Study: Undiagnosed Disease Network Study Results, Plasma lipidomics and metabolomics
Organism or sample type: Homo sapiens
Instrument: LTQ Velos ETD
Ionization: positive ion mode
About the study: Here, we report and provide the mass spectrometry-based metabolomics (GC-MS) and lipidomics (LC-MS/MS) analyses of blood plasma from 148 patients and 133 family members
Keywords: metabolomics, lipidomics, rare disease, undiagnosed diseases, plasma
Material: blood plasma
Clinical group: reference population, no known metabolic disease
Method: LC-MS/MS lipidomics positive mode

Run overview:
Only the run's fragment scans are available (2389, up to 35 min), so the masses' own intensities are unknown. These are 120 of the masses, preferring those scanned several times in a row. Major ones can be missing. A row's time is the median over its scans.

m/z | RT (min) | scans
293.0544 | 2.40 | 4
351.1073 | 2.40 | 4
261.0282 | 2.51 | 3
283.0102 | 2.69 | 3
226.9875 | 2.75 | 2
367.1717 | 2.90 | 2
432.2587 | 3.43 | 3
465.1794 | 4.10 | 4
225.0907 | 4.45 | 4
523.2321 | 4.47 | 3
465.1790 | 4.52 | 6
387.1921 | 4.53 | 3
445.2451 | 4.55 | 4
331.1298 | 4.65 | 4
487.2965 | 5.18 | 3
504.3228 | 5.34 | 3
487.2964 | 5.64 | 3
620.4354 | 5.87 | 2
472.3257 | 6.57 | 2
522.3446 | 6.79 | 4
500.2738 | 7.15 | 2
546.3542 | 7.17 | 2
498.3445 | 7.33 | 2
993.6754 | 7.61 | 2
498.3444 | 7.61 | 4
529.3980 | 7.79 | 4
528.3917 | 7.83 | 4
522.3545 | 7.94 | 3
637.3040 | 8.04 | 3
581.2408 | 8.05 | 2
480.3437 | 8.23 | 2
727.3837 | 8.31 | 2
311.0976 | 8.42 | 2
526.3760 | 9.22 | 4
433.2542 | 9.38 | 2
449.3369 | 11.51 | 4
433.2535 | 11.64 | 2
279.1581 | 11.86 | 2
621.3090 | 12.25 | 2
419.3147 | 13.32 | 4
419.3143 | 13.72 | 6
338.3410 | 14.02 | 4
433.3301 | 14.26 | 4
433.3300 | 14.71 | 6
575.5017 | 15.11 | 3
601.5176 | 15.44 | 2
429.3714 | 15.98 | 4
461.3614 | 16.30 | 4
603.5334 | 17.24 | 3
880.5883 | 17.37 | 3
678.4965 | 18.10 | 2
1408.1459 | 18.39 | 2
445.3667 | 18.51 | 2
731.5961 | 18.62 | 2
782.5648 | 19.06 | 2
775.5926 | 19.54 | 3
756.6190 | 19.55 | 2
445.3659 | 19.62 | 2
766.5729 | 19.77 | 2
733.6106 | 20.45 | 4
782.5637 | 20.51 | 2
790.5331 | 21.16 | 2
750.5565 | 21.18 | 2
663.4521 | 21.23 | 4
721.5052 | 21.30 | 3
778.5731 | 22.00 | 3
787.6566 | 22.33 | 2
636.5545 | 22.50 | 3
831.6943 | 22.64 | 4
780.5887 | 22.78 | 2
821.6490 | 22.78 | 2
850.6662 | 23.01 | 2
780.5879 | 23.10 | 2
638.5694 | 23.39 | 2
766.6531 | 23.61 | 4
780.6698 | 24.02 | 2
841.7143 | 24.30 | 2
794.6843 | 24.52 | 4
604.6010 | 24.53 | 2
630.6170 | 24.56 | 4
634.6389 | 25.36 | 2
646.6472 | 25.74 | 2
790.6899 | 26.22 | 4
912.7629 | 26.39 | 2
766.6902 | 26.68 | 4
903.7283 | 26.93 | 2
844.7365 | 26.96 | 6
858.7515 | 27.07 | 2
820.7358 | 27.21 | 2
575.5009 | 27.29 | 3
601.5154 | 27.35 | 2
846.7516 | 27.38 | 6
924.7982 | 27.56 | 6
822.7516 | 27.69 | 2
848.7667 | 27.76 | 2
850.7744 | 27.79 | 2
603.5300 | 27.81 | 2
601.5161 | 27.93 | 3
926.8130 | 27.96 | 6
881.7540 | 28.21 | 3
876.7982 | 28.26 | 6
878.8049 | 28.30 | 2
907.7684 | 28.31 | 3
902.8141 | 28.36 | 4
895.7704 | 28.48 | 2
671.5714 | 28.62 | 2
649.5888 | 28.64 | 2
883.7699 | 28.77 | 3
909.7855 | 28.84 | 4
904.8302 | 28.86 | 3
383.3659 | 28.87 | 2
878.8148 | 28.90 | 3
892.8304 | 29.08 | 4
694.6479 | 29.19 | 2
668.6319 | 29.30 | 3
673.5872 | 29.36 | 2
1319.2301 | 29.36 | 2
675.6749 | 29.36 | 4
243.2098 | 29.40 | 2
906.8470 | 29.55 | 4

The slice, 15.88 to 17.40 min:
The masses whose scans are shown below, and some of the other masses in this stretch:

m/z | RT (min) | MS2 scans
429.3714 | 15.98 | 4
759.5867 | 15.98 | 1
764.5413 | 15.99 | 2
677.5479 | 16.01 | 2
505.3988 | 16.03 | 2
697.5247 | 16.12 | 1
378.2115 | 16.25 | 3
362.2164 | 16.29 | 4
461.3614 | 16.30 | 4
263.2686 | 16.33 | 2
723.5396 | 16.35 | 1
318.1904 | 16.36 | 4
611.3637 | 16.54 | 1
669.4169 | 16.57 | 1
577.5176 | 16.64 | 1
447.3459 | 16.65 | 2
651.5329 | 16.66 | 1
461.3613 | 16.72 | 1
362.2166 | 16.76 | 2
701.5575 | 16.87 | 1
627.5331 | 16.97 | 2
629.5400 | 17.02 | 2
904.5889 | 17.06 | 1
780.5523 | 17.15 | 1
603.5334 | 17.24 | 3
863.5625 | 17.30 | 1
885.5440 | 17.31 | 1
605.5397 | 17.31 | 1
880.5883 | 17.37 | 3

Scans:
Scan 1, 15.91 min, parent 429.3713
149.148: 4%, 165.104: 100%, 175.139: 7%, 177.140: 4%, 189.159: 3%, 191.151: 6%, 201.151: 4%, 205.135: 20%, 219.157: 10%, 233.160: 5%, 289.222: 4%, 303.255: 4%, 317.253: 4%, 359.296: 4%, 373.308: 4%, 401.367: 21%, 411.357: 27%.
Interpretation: Ion formula C29H49O2+; adduct and structure open. A better scan would help confirm this. Much of the strong signal is not assigned to this ion.

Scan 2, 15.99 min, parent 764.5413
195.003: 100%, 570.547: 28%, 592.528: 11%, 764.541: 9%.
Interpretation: Ion formula probably C40H79NO10P+. A better scan would help confirm this.

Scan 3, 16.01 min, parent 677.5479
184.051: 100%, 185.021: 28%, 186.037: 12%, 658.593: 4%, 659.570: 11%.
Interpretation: Ion formula probably C37H76N2O6P+. What was isolated is the M+2 isotope of that ion.

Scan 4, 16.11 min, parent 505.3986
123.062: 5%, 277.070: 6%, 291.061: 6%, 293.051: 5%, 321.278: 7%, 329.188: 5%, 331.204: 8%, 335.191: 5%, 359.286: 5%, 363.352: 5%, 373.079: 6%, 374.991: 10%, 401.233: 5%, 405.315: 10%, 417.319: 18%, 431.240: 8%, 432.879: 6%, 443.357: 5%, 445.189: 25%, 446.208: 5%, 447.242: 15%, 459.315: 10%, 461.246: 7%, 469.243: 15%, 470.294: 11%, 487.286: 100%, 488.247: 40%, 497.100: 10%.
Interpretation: Ion formula probably C30H53N2O4+. A better scan would help confirm this.

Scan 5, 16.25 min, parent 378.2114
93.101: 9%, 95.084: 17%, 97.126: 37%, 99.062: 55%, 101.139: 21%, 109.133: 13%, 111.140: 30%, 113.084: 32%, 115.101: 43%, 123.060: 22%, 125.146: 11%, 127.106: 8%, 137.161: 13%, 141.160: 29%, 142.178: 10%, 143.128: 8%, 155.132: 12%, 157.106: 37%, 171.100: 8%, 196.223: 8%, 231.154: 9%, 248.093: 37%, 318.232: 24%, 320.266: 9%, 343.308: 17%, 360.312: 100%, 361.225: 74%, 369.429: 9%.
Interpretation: Ion formula probably C17H32NO8+. A better scan would help confirm this.

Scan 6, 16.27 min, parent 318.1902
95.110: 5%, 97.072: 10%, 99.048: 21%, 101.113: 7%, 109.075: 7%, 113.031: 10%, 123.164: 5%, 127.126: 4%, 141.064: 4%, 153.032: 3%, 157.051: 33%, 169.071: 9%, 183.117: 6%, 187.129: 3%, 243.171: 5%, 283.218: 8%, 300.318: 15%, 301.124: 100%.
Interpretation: Ion formula C15H28NO6+; adduct and structure open. A better scan would help confirm this. Much of the strong signal is not assigned to this ion.

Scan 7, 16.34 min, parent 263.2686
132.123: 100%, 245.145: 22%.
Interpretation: Ion formula probably C14H35N2O2+. A better scan would help confirm this. Much of the strong signal is not assigned to this ion.

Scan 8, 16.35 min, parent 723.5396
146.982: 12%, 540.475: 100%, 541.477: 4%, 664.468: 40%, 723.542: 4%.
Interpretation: Tentatively the lipid SM 34:2;O2 (C39H77N2O6P, [M+Na]+).
Peaks:
- 146.982 = C2H5NaO4P+
- 664.468 = C36H68NNaO6P+
- 723.542 = C39H77N2NaO6P+ precursor

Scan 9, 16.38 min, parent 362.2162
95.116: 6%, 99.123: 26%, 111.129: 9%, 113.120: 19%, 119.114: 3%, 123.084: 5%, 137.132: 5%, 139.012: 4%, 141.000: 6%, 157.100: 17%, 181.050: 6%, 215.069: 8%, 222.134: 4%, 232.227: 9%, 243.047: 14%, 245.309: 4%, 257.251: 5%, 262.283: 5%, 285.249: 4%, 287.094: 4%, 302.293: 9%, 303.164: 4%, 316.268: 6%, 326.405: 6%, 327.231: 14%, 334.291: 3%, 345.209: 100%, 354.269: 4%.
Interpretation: Ion formula C17H32NO7+; adduct and structure open. A better scan would help confirm this.

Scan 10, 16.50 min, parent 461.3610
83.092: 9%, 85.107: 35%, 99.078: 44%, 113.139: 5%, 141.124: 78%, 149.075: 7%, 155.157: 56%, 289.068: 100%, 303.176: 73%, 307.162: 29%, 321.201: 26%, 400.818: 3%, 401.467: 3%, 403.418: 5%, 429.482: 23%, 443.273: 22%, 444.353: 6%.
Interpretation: Ion formula probably C29H49O4+. A better scan would help confirm this. Much of the strong signal is not assigned to this ion.

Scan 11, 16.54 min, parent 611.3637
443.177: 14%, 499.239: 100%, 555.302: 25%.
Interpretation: Ion formula probably C40H52O3P+.
Structure candidates for C40H51O3P [M+H]+, most likely first:
- CC(C)(C)c1ccc(OP(Oc2ccc(-c3ccccc3)cc2)Oc2ccc(C(C)(C)C)cc2C(C)(C)C)c(C(C)(C)C)c1 (in silico) 0.10
- none of these 0.90
Peaks:
- 443.177 = C28H28O3P+
- 499.239 = C32H36O3P+
- 555.302 = C36H44O3P+

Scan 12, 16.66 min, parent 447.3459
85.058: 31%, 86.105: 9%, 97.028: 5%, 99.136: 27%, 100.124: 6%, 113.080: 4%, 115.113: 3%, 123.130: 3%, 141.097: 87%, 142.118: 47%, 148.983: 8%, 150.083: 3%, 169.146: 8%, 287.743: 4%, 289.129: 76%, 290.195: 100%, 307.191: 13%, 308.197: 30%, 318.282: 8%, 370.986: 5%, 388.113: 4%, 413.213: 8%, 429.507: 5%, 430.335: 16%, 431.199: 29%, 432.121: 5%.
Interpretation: Ion formula probably C28H47O4+. A better scan would help confirm this. Much of the strong signal is not assigned to this ion.

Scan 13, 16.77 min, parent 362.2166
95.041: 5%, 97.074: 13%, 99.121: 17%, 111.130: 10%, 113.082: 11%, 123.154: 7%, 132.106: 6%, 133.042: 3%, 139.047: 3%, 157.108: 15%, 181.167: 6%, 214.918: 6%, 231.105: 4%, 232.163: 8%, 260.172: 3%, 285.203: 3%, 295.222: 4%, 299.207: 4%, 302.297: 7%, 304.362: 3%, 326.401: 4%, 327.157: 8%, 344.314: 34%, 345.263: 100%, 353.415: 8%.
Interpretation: Ion formula C17H32NO7+; adduct and structure open. A better scan would help confirm this.

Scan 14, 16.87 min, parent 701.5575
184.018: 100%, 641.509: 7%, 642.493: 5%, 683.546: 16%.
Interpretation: Ion formula probably C39H78N2O6P+. A better scan would help confirm this.

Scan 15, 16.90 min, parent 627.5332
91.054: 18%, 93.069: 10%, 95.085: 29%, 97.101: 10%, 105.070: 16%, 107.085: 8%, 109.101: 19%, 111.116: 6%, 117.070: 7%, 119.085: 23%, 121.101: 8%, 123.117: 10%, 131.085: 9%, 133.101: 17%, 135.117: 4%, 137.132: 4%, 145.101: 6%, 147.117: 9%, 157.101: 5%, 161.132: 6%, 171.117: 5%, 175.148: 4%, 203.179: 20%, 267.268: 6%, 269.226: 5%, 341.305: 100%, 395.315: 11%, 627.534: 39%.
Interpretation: Ion formula probably C41H71O4+.
Peaks:
- 91.054 = C7H7+
- 93.069 = C7H9+
- 95.085 = C7H11+
- 97.101 = C7H13+
- 105.070 = C8H9+
- 107.085 = C8H11+
- 109.101 = C8H13+
- 111.116 = C8H15+
- 117.070 = C9H9+
- 119.085 = C9H11+
- 121.101 = C9H13+
- 123.117 = C9H15+
- 131.085 = C10H11+
- 133.101 = C10H13+
- 137.132 = C10H17+
- 145.101 = C11H13+
- 147.117 = C11H15+
- 157.101 = C12H13+
- 161.132 = C12H17+
- 171.117 = C13H15+
- 175.148 = C13H19+
- 203.179 = C15H23+
- 267.268 = C18H35O+
- 269.226 = C20H29+
- 341.305 = C21H41O3+
- 395.315 = C24H43O4+
- 627.534 = C41H71O4+ precursor

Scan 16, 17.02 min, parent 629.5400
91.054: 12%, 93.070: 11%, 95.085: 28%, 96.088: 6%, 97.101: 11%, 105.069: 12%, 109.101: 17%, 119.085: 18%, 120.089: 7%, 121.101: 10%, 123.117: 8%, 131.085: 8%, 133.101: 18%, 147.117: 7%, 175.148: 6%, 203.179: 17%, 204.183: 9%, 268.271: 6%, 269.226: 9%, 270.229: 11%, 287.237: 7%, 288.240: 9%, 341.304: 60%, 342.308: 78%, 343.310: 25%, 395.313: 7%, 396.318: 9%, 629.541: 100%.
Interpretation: Ion formula probably C41H71O4+. Class: Glycerolipids. What was isolated is the M+2 isotope of that ion.

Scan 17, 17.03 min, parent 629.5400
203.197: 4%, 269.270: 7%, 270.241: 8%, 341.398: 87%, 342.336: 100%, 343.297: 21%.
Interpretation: Ion formula probably C41H71O4+. What was isolated is the M+2 isotope of that ion.

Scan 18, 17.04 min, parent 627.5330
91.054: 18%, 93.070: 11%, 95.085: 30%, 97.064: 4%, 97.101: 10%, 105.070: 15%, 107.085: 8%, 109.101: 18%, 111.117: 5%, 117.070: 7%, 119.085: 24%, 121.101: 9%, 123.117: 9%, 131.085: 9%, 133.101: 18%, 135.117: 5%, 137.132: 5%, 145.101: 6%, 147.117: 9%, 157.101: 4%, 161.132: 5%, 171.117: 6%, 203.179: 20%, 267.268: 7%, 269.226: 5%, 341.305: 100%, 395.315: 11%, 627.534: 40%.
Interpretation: Ion formula probably C41H71O4+.
Peaks:
- 91.054 = C7H7+
- 93.070 = C7H9+
- 95.085 = C7H11+
- 97.101 = C7H13+
- 105.070 = C8H9+
- 107.085 = C8H11+
- 109.101 = C8H13+
- 111.117 = C8H15+
- 117.070 = C9H9+
- 119.085 = C9H11+
- 121.101 = C9H13+
- 123.117 = C9H15+
- 131.085 = C10H11+
- 133.101 = C10H13+
- 135.117 = C10H15+
- 137.132 = C10H17+
- 145.101 = C11H13+
- 147.117 = C11H15+
- 157.101 = C12H13+
- 161.132 = C12H17+
- 171.117 = C13H15+
- 203.179 = C15H23+
- 267.268 = C18H35O+
- 269.226 = C20H29+
- 341.305 = C21H41O3+
- 395.315 = C24H43O4+
- 627.534 = C41H71O4+ precursor

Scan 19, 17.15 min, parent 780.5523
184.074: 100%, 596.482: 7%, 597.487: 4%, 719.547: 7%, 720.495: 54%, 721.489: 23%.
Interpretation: Level 3: PC 36:5 | C44H78NO8P | [M+H]+. Only the total of carbons and double bonds is known.
Peaks:
- 596.482 = C42H62NO+
- 720.495 = C41H71NO7P+

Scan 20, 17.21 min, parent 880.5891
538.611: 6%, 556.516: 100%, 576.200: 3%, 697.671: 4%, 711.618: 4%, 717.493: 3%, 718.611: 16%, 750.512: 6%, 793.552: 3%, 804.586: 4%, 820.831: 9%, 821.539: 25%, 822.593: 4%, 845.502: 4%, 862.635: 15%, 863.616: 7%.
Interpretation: Ion formula probably C45H87NO13P+. A better scan would help confirm this.

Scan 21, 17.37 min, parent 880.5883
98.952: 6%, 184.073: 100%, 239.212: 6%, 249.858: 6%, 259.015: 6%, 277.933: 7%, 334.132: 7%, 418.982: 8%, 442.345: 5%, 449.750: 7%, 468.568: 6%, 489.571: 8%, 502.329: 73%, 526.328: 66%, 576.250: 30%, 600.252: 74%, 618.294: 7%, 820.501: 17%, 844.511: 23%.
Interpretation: Ion formula probably C45H87NO13P+. A better scan would help confirm this.
Peaks:
- 184.073 = C5H15NO4P+
- 259.015 = C13H8O4P+
- 502.329 = C26H49NO6P+

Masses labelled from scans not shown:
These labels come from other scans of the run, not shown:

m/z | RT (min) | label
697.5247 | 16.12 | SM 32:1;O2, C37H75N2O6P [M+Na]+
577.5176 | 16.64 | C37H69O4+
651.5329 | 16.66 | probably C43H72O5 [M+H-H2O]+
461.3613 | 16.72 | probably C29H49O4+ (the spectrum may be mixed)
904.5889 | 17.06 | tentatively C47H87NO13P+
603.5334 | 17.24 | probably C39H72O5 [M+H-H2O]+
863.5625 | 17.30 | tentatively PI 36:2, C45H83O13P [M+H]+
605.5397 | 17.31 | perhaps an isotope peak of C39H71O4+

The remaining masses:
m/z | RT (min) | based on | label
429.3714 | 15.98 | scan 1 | probably C29H49O2+ (the spectrum may be mixed)
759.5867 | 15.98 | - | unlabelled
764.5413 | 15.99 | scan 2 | tentatively C40H79NO10P+
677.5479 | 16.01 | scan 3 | perhaps an isotope peak of C37H76N2O6P+
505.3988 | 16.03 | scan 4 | tentatively C30H53N2O4+
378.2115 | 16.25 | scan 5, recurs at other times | tentatively C17H32NO8+ (perhaps background, or a peak's tail)
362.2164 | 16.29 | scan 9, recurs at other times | probably C17H32NO7+ (perhaps background, or a peak's tail)
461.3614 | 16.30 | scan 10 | tentatively C29H49O4+ (the spectrum may be mixed)
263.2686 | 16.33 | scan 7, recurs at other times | tentatively C14H35N2O2+ (the spectrum may be mixed) (perhaps background, or a peak's tail)
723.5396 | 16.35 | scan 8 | tentatively SM 34:2;O2, C39H77N2O6P [M+Na]+
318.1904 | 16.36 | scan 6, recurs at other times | probably C15H28NO6+ (the spectrum may be mixed) (perhaps background, or a peak's tail)
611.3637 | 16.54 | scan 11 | tentatively C40H52O3P+
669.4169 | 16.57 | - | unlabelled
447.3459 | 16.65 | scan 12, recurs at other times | tentatively C28H47O4+ (the spectrum may be mixed) (perhaps background, or a peak's tail)
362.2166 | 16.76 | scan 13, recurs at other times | probably C17H32NO7+ (perhaps background, or a peak's tail)
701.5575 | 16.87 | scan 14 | tentatively C39H78N2O6P+
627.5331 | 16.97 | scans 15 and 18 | tentatively C41H71O4+
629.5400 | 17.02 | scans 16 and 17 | perhaps an isotope peak of C41H71O4+
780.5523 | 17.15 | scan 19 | PC 36:5, C44H78NO8P [M+H]+
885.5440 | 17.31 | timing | probably [M+Na]+ of the molecule that gives 863.5625 (tentatively PI 36:2)
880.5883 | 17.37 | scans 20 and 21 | tentatively C45H87NO13P+

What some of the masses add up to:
- At 17.30 min, 2 masses probably come from one molecule, tentatively PI 36:2 (C45H83O13P): 863.5625 [M+H]+ and 885.5440 [M+Na]+.